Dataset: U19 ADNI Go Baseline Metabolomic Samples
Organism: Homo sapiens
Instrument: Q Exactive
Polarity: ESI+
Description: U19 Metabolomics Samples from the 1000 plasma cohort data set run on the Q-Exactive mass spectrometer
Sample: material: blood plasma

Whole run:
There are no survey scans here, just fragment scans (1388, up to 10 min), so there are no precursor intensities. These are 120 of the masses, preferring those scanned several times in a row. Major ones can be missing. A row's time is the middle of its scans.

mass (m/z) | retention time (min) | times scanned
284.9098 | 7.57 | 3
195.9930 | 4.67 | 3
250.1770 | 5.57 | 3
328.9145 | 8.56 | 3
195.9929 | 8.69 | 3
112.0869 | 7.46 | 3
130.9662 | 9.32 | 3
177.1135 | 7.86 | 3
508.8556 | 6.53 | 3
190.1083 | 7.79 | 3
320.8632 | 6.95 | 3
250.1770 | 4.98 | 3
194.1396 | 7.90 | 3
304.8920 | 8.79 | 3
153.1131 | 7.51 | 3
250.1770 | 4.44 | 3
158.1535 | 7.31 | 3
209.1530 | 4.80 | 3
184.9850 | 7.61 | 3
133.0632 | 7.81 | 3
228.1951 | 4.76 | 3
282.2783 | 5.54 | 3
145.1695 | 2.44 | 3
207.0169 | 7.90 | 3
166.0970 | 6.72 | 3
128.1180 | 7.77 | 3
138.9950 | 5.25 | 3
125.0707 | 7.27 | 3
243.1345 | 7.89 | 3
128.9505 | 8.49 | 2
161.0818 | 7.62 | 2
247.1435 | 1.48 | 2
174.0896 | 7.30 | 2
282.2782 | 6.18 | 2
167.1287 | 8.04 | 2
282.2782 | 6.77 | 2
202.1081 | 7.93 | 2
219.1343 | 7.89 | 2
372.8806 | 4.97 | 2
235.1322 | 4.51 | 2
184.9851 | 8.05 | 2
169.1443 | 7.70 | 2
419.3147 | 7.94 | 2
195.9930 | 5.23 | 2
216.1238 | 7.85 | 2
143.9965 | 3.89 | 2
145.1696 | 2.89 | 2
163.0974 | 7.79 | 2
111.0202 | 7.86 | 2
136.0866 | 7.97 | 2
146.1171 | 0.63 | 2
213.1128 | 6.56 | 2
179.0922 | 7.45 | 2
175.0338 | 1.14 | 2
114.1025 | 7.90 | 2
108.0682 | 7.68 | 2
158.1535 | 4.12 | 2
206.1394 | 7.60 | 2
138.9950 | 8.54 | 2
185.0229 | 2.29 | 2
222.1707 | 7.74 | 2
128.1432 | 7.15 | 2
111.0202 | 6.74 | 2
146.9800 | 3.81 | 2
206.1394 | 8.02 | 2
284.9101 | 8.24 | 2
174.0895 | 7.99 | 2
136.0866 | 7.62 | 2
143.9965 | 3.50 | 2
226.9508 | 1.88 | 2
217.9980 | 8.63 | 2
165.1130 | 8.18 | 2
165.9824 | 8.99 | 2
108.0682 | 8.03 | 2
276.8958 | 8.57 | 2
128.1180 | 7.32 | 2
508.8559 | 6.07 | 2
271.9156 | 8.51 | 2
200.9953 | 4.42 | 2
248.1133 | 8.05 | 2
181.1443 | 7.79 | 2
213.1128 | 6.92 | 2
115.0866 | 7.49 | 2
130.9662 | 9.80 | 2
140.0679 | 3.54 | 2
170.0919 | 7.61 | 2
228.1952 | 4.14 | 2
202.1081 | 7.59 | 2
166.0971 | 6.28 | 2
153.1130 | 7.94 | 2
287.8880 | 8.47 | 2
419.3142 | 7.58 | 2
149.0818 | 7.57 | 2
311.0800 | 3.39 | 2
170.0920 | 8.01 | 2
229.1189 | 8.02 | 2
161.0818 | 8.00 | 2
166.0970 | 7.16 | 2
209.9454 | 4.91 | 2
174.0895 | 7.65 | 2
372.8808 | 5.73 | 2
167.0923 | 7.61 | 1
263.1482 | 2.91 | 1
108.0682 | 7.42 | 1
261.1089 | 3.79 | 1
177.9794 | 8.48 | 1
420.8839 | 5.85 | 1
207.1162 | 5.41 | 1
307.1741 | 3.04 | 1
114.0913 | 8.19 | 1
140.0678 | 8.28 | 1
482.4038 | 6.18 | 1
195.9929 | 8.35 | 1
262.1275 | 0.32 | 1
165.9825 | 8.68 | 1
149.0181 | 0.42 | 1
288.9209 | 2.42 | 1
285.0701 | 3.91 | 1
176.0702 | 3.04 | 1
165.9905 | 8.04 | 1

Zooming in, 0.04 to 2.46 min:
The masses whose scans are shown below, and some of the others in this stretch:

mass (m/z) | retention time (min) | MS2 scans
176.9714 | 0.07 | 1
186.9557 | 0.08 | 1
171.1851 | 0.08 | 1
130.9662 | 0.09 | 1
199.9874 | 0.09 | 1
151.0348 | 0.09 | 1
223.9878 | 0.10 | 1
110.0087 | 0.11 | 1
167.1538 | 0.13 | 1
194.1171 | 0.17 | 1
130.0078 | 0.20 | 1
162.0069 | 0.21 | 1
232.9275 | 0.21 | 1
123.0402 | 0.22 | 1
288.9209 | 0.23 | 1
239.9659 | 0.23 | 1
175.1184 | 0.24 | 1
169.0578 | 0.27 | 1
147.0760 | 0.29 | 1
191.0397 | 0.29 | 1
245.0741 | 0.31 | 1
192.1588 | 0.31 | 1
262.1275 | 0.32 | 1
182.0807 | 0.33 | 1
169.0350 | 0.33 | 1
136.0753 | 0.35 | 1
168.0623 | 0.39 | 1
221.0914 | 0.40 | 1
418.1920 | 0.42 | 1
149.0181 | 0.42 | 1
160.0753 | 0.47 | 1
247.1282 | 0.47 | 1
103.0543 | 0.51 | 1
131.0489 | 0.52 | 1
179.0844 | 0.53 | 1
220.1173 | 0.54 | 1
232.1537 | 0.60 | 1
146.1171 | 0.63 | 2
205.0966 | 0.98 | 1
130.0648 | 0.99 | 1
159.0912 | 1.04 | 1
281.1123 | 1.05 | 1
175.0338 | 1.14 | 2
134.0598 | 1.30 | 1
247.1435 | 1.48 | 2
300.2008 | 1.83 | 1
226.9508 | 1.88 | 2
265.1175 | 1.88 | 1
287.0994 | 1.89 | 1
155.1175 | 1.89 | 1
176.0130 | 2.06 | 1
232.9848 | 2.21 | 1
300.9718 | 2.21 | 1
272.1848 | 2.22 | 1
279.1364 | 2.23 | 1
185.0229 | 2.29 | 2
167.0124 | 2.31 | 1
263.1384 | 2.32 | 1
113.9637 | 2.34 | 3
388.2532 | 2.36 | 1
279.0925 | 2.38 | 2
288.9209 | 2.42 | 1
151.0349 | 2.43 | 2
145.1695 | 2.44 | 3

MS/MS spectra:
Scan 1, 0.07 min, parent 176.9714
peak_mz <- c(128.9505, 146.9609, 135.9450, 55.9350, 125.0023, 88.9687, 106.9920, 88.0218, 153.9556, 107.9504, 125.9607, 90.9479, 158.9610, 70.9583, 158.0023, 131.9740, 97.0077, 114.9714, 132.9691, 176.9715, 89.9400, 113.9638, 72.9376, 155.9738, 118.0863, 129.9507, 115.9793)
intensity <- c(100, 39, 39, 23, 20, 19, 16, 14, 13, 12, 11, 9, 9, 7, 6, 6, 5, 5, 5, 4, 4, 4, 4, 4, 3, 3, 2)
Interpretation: Reads as inorganic or metal-containing ion.

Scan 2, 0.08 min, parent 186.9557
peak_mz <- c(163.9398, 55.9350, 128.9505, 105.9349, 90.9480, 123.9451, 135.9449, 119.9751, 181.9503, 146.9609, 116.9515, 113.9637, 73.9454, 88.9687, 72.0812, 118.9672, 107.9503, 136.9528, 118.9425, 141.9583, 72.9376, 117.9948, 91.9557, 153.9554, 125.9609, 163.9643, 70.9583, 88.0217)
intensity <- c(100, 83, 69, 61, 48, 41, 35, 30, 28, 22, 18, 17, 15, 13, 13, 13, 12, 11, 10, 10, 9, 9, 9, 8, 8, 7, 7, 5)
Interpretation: Reads as inorganic or metal-containing ion.

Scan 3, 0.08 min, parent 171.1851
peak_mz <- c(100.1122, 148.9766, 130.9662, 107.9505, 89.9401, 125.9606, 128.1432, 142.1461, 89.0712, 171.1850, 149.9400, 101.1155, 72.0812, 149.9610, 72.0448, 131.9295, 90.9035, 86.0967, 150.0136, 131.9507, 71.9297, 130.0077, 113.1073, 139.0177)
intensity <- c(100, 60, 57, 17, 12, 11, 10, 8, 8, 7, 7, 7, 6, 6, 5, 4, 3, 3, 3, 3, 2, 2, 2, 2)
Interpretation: Peaks explained: 128.1432 C8H18N+, 100.1122 C6H14N+, 72.0812 C4H10N+. Ion C10H23N2+, likely [M+H]+ of C10H22N2; structure open. Some main peaks are unassigned, so the spectrum may be mixed.

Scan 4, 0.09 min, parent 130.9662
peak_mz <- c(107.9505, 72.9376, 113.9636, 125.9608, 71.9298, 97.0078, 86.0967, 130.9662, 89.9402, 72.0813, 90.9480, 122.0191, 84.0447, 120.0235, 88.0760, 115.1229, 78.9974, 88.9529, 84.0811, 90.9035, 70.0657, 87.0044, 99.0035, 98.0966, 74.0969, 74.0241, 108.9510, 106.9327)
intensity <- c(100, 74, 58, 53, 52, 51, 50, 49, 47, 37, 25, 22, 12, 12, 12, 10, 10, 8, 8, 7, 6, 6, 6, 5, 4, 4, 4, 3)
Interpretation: Likely iron adduct ion: FeC2H5NO2+.

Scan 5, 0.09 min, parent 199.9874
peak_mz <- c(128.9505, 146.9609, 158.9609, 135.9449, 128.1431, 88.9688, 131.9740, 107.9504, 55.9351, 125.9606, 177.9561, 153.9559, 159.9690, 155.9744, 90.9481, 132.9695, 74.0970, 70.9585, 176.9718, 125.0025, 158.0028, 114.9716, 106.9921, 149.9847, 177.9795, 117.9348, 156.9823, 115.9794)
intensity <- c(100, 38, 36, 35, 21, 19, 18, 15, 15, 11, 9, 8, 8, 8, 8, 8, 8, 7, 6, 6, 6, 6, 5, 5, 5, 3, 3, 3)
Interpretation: Reads as inorganic or metal-containing ion.

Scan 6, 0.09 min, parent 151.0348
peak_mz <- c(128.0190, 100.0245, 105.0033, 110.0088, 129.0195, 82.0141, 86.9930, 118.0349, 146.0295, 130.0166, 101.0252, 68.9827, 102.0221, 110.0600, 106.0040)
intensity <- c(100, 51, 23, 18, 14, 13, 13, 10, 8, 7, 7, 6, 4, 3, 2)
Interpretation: Likely magnesium adduct ion: MgC5H7N2O2+.

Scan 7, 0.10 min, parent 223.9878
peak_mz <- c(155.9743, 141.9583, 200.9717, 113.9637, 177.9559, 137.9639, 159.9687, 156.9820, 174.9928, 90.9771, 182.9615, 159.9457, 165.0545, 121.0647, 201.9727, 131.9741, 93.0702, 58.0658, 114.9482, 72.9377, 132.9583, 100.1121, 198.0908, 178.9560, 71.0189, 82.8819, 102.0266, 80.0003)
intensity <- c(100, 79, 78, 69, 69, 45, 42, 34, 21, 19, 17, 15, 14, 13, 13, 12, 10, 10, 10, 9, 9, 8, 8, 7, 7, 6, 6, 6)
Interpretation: Reads as inorganic or metal-containing ion.

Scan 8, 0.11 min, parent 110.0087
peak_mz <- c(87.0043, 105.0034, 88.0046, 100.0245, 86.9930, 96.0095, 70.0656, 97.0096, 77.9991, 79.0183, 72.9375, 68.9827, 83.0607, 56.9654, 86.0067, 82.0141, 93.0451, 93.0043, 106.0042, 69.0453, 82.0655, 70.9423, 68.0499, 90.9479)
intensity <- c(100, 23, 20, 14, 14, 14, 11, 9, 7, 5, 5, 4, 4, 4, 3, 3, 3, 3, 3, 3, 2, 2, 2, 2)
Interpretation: Likely magnesium adduct ion: MgC3H4NO2+.

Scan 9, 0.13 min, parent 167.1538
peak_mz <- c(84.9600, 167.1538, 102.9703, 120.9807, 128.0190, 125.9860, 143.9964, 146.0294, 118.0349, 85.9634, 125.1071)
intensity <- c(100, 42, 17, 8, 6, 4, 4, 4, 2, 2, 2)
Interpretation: Best ion formula, uncertain: C10H19N2+. This spectrum alone may not be enough to confirm it. Some main peaks are unassigned, so the spectrum may be mixed.

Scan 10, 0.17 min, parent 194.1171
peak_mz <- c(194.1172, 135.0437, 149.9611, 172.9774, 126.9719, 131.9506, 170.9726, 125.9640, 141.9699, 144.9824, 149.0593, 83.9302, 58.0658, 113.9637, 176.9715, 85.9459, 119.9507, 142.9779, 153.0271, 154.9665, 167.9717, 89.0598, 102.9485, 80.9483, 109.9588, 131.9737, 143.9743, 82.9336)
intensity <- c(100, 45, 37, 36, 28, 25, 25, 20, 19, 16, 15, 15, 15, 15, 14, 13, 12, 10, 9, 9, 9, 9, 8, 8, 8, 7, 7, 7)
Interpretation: Best ion formula, uncertain: C11H16NO2+. This scan alone may not settle the call. Some main peaks are unassigned, so the spectrum may be mixed.

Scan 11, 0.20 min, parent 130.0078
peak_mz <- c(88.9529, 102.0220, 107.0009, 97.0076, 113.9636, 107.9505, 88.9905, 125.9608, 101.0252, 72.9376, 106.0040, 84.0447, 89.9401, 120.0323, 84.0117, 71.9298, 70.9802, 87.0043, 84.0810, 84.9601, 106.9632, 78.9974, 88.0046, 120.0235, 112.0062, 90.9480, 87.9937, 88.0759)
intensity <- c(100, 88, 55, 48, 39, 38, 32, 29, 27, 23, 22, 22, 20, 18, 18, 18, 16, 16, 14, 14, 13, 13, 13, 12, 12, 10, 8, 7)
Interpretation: Unassigned.

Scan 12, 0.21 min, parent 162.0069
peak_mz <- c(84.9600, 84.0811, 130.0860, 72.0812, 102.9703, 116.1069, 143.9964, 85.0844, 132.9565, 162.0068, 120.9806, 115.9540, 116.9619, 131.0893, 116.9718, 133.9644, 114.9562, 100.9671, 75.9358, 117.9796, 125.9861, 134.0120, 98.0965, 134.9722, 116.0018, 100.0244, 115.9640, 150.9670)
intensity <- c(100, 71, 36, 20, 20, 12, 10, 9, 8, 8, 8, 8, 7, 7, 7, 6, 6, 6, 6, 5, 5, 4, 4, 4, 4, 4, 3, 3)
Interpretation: Likely calcium adduct ion: CaC3H8NO4+.

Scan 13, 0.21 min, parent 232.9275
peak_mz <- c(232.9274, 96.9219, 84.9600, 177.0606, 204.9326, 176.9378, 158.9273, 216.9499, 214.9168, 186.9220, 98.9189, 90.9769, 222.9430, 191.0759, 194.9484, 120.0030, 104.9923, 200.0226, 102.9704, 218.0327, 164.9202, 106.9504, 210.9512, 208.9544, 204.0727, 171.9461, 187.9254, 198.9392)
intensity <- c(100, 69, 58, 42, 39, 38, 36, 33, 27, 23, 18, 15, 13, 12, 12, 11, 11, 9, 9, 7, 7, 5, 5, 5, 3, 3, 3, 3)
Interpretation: Reads as inorganic or metal-containing ion.

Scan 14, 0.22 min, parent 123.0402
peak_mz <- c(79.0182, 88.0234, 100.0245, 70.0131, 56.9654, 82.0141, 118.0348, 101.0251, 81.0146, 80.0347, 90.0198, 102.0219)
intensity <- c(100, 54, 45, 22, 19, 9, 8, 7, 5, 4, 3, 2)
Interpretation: Likely magnesium adduct ion: MgC4H7N2O+. This scan alone may not settle the call.

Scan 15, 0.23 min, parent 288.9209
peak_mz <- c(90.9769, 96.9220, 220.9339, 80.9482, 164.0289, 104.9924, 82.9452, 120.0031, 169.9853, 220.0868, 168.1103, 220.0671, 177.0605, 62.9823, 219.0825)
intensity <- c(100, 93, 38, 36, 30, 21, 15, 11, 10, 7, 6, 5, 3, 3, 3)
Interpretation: Reads as inorganic or metal-containing ion. This scan alone may not settle the call.

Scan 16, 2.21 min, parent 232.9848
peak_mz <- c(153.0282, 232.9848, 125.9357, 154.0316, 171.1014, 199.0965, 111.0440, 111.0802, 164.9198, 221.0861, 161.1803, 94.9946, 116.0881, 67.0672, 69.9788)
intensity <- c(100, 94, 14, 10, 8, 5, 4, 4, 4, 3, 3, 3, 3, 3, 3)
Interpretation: Mass differences fit SO3 to 153.0282.

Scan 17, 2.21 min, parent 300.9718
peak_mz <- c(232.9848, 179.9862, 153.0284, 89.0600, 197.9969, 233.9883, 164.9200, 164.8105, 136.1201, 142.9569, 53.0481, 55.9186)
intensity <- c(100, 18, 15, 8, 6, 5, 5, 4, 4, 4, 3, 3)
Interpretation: Reads as inorganic or metal-containing ion.

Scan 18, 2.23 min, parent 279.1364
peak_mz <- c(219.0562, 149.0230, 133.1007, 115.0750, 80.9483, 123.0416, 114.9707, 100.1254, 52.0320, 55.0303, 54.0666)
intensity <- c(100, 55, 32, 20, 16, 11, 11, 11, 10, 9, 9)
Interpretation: Candidate ion formulas, none certain: C11H23N2O4S+, score 0.50. Top candidate: [M+H]+ of C11H22N2O4S. If C11H23N2O4S+: assigned product ions: 149.0230 C8H5O3+, 133.1007 C10H13+, 115.0750 C6H11O2+.

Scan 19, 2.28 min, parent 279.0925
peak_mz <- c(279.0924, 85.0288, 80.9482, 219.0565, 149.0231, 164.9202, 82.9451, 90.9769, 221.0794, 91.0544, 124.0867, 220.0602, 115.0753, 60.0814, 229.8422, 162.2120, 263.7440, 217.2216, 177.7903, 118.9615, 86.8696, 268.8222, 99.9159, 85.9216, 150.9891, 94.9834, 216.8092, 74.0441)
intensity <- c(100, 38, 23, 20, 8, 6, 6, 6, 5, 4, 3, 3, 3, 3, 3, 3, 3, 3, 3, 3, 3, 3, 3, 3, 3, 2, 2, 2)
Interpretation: Best ion formula, uncertain: C18H16OP+. This scan alone may not settle the call.

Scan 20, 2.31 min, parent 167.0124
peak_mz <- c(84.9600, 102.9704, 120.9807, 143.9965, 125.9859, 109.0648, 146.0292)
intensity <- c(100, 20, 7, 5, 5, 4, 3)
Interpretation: Reads as inorganic or metal-containing ion.

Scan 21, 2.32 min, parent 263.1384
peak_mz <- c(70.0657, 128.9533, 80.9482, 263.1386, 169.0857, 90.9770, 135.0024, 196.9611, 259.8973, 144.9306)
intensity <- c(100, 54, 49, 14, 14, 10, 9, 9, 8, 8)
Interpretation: Fragments: 169.0857 C9H13O3+, 70.0657 C4H8N+. Likely Prolylyphenylalanine, O=C(O)C(Cc1ccccc1)NC(=O)C1CCCN1 or a close isomer (C14H18N2O3, [M+H]+). Class: Carboxylic acids and derivatives.

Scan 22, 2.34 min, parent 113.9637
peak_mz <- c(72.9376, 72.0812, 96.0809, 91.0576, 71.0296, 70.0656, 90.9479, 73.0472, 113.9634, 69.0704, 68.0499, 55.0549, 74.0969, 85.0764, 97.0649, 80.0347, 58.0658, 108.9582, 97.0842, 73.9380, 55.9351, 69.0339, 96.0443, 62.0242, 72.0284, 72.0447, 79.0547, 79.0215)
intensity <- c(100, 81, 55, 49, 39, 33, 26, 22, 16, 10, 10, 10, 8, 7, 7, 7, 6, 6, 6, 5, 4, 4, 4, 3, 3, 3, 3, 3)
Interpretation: Likely iron adduct ion: FeC2H4NO+. This scan alone may not settle the call.

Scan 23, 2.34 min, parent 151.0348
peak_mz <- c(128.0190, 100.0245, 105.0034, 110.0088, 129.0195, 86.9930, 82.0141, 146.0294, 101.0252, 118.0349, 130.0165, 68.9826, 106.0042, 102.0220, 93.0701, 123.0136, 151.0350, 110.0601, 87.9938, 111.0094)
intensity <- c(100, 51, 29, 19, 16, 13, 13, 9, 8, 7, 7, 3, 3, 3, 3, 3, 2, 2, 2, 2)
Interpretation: Likely magnesium adduct ion: MgC5H7N2O2+.

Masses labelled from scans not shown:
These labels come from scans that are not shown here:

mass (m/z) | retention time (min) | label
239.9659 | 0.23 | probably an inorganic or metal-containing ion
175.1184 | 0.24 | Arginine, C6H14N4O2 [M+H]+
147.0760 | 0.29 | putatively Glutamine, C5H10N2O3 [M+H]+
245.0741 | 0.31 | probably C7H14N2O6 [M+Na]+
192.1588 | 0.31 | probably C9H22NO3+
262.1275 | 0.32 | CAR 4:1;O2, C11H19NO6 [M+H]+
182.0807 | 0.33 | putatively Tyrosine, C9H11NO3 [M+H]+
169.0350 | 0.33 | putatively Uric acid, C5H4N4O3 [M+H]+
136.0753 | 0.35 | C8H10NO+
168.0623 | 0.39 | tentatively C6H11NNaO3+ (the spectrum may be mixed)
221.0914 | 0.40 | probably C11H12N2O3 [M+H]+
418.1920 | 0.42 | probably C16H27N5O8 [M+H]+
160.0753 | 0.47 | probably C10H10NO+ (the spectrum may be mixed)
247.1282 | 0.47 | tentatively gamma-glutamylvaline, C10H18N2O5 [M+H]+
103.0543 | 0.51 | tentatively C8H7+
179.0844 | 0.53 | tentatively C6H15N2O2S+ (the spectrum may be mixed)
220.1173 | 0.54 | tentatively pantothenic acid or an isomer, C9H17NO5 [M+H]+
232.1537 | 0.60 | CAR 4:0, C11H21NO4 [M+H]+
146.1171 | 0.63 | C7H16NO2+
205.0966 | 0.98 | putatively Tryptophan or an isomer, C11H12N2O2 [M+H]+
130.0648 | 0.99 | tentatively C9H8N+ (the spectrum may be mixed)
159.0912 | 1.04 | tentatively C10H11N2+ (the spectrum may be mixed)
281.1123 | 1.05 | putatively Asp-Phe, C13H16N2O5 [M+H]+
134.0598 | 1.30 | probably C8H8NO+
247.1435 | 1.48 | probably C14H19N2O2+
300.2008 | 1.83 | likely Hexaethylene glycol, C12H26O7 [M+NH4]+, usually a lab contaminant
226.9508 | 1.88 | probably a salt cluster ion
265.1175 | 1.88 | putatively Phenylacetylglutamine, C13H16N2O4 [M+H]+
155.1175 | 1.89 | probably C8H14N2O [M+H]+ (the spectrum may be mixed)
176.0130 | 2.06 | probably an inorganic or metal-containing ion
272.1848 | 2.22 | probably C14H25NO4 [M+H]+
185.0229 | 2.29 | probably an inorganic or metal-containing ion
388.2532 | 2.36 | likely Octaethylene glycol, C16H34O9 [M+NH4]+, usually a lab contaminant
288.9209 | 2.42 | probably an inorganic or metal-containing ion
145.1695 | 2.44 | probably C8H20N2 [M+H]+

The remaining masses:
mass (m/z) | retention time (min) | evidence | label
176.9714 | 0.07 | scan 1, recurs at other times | probably an inorganic or metal-containing ion (perhaps background, or a peak's tail)
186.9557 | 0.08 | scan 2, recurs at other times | probably an inorganic or metal-containing ion (perhaps background, or a peak's tail)
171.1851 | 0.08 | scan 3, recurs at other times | probably C10H22N2 [M+H]+ (the spectrum may be mixed) (perhaps background, or a peak's tail)
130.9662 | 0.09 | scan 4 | probably an iron adduct ion
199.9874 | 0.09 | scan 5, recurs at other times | probably an inorganic or metal-containing ion (perhaps background, or a peak's tail)
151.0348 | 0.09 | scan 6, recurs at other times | probably a magnesium adduct ion (perhaps background, or a peak's tail)
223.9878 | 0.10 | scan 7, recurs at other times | probably an inorganic or metal-containing ion (perhaps background, or a peak's tail)
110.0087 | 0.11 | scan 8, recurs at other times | probably a magnesium adduct ion (perhaps background, or a peak's tail)
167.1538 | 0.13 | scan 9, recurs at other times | tentatively C10H19N2+ (the spectrum may be mixed) (perhaps background, or a peak's tail)
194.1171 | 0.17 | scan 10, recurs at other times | tentatively C11H16NO2+ (the spectrum may be mixed) (perhaps background, or a peak's tail)
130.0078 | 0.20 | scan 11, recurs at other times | unknown (perhaps background, or a peak's tail)
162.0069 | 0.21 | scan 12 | probably a calcium adduct ion
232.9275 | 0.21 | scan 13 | probably an inorganic or metal-containing ion
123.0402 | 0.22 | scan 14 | probably a magnesium adduct ion
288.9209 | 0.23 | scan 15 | probably an inorganic or metal-containing ion
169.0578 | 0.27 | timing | probably [M+Na]+ of the molecule that gives 147.0760 (putatively Glutamine)
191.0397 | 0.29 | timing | probably [M+2Na-H]+ of the molecule that gives 147.0760 (putatively Glutamine)
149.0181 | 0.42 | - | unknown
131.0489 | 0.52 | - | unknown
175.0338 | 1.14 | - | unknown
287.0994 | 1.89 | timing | probably [M+Na]+ of the molecule that gives 265.1175 (putatively Phenylacetylglutamine)
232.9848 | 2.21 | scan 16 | unknown
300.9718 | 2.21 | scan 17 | probably an inorganic or metal-containing ion
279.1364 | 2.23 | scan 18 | unknown
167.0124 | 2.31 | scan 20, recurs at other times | probably an inorganic or metal-containing ion (perhaps background, or a peak's tail)
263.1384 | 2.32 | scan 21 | likely Prolylyphenylalanine or an isomer, C14H18N2O3 [M+H]+
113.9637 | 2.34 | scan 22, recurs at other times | probably an iron adduct ion (perhaps background, or a peak's tail)
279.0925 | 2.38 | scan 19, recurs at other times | tentatively C18H16OP+ (perhaps background, or a peak's tail)
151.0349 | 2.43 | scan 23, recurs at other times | probably a magnesium adduct ion (perhaps background, or a peak's tail)

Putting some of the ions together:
- At 0.29 min, 3 masses probably come from one molecule, putatively Glutamine (C5H10N2O3): 147.0760 [M+H]+, 169.0578 [M+Na]+ and 191.0397 [M+2Na-H]+.
- At 1.88 min, 2 masses probably come from one molecule, putatively Phenylacetylglutamine (C13H16N2O4): 265.1175 [M+H]+ and 287.0994 [M+Na]+.